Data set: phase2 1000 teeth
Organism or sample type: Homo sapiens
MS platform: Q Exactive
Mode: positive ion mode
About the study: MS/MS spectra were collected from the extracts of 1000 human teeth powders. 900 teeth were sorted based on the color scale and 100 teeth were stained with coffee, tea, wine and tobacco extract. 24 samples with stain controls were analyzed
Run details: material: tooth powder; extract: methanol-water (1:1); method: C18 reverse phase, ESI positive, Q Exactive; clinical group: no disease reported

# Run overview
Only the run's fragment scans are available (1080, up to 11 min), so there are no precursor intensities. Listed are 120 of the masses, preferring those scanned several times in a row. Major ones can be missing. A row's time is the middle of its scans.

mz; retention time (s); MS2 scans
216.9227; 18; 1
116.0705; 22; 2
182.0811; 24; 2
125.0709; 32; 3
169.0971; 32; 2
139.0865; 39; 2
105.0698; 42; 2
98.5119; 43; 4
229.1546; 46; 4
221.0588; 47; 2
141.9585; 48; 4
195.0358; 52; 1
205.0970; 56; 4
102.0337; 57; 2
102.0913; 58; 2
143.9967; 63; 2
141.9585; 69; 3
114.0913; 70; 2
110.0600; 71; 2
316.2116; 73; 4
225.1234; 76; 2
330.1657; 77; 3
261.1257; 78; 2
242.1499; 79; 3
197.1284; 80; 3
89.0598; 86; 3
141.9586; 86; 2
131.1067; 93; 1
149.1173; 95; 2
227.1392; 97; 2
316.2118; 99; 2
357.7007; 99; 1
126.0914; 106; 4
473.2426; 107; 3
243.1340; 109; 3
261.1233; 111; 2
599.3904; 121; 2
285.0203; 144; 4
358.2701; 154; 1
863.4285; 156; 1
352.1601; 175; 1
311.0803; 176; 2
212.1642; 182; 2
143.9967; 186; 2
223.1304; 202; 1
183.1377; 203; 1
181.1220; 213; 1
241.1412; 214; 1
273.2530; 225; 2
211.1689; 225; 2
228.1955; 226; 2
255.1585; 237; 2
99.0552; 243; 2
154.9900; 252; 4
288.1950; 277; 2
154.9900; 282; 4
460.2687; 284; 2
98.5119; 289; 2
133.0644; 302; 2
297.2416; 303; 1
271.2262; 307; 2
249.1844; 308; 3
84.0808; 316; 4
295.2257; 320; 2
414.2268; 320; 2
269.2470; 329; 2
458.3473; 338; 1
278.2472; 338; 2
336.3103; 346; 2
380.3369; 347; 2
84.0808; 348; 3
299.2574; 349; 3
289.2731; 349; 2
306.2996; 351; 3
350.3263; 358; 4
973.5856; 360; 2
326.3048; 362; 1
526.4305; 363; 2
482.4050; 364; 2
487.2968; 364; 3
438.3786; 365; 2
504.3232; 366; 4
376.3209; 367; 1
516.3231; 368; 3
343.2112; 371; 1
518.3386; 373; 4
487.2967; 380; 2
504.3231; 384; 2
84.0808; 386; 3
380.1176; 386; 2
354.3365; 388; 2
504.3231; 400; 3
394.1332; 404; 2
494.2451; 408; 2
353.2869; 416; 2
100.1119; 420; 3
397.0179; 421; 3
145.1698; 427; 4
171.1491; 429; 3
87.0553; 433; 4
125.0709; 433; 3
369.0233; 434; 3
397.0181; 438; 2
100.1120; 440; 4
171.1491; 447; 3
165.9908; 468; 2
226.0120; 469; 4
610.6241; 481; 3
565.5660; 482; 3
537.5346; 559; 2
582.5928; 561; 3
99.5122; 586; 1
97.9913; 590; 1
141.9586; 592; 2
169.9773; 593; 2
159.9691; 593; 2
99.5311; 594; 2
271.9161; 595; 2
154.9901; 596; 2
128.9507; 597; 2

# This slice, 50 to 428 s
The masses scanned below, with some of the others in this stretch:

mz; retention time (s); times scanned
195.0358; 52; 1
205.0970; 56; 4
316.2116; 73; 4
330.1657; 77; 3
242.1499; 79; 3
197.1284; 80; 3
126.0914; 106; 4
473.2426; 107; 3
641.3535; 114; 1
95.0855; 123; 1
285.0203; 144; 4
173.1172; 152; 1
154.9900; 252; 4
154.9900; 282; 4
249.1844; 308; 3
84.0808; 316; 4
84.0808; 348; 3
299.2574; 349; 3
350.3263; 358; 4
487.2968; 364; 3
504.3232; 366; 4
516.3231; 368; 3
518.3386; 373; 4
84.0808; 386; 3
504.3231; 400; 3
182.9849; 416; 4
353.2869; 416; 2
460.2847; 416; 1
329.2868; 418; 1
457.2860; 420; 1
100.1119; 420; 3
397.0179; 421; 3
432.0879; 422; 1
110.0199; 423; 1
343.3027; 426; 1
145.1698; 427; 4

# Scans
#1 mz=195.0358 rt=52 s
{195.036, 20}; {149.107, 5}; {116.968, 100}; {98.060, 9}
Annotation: Likely inorganic or metal-containing ion.

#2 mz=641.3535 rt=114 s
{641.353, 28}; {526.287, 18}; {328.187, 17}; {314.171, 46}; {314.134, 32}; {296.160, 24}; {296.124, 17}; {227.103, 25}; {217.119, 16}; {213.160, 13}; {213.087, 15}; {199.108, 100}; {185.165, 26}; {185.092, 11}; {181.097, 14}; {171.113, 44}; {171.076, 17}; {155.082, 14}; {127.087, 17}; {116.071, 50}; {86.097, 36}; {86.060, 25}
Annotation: Low-mass fragments fit 171.113 C8H15N2O2+, 171.076 C7H11N2O3+, 116.071 C5H10NO2+, 86.097 C5H12N+, 86.060 C4H8NO+. Commonly read as 86.097 (leucine or isoleucine immonium), though other structures fit. Ranked ion formulas (unconfirmed): C34H49N4O8+, score 0.44.

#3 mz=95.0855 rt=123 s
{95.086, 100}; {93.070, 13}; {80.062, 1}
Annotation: The ion is C7H11+.

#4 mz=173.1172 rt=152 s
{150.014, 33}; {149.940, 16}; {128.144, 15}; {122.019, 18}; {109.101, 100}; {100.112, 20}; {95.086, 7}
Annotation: Neutral losses: CH2O2 + H2O to 109.101. Ion C9H17O3+, likely [M+H]+ of C9H16O3; structure open.

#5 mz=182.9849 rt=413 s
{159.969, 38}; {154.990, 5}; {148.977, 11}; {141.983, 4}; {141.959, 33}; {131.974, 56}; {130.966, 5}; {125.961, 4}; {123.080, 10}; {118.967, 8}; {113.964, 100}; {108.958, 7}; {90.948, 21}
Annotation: Likely inorganic or metal-containing ion.

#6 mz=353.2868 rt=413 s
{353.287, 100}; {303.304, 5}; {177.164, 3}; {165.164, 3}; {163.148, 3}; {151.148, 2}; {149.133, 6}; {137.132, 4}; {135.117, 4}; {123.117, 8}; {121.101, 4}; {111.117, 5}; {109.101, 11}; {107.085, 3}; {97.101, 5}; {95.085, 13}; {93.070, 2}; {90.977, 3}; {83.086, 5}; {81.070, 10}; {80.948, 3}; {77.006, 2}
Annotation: Low-mass fragments fit 149.133 C11H17+, 123.117 C9H15+, 109.101 C8H13+, 95.085 C7H11+, 81.070 C6H9+. Ranked ion formulas (unconfirmed): C22H41OS+, score 0.41.

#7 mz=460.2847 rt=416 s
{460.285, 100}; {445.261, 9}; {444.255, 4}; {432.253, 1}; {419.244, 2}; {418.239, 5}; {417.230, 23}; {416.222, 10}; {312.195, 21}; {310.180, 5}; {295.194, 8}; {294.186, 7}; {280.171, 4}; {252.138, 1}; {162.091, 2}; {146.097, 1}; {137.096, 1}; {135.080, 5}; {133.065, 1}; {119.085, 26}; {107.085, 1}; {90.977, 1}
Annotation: Neutral losses: C3H6 to 418.239. Tentative composition C30H38NO3+. This scan alone may not settle the call.

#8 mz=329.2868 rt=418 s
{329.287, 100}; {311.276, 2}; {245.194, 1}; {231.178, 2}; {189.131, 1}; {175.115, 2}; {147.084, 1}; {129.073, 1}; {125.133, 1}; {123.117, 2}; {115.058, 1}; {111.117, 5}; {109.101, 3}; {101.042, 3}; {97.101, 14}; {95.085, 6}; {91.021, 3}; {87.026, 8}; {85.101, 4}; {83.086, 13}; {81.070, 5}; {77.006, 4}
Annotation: Neutral losses: H2O to 311.276. Ion C20H41OS+, likely [M+H]+ of C20H40OS; structure open.

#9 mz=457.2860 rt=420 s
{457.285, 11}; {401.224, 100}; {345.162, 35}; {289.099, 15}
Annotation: Neutral losses: C4H8 to 401.224. Ion C28H42O3P+, likely [M+H]+ of C28H41O3P; structure open.
Chance of each structure for C28H41O3P [M+H]+:
  27% CC(C)(C)c1cc(C(C)(C)C)c2op(O)oc3c(C(C)(C)C)cc(C(C)(C)C)cc3c2c1
  73% something else

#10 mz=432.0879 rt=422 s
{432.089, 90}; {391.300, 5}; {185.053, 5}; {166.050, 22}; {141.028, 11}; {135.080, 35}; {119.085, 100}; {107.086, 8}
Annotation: Low-mass fragments fit 135.080 C9H11O+, 119.085 C9H11+, 107.086 C8H11+.

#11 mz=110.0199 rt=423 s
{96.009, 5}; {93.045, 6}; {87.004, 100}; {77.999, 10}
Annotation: Likely inorganic or metal-containing ion. This scan alone may not settle the call.

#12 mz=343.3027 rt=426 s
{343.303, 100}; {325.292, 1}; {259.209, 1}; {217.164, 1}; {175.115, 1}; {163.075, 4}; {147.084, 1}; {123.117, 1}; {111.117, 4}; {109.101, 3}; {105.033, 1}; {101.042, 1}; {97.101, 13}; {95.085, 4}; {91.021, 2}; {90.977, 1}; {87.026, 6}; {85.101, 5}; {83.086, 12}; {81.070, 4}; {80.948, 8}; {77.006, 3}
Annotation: Low-mass fragments fit 111.117 C8H15+, 97.101 C7H13+, 95.085 C7H11+, 85.101 C6H13+, 83.086 C6H11+.

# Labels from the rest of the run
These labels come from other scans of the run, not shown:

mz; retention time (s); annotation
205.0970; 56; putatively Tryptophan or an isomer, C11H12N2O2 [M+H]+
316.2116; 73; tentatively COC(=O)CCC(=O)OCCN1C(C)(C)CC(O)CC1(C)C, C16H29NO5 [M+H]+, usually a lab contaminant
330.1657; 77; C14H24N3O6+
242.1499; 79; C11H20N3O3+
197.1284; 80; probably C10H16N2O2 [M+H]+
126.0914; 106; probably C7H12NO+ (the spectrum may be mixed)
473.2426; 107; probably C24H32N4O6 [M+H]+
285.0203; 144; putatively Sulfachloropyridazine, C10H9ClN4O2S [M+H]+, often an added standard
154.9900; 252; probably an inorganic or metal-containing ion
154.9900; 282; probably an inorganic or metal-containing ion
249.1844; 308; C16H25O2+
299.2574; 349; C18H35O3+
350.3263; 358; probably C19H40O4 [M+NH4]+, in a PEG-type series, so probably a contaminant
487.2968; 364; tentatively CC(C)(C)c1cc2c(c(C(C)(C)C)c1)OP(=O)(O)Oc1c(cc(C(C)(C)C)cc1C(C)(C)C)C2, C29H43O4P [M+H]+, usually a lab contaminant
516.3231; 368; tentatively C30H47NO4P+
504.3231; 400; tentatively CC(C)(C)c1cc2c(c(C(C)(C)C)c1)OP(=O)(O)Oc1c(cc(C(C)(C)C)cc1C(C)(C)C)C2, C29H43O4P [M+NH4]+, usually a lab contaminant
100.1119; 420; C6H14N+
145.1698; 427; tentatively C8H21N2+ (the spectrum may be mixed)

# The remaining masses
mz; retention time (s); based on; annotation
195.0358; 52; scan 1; probably an inorganic or metal-containing ion
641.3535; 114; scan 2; not assigned
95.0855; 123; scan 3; probably C7H11+
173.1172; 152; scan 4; probably C9H16O3 [M+H]+
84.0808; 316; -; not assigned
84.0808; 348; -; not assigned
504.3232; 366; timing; probably [M+NH4]+ of the molecule that gives 487.2968 (C29H43O4P), usually a lab contaminant
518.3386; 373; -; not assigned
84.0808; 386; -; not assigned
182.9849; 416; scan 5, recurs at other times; probably an inorganic or metal-containing ion (perhaps background, or a peak's tail)
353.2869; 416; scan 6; not assigned
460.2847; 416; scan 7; tentatively C30H38NO3+
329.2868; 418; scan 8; probably C20H40OS [M+H]+
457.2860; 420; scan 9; probably C28H41O3P [M+H]+
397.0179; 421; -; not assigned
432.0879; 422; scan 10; not assigned
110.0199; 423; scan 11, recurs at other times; probably an inorganic or metal-containing ion (perhaps background, or a peak's tail)
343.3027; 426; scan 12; not assigned

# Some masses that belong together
- At 364 s, 2 masses probably come from one molecule, tentatively CC(C)(C)c1cc2c(c(C(C)(C)C)c1)OP(=O)(O)Oc1c(cc(C(C)(C)C)cc1C(C)(C)C)C2 (C29H43O4P), usually a lab contaminant: 487.2968 [M+H]+ and 504.3232 [M+NH4]+.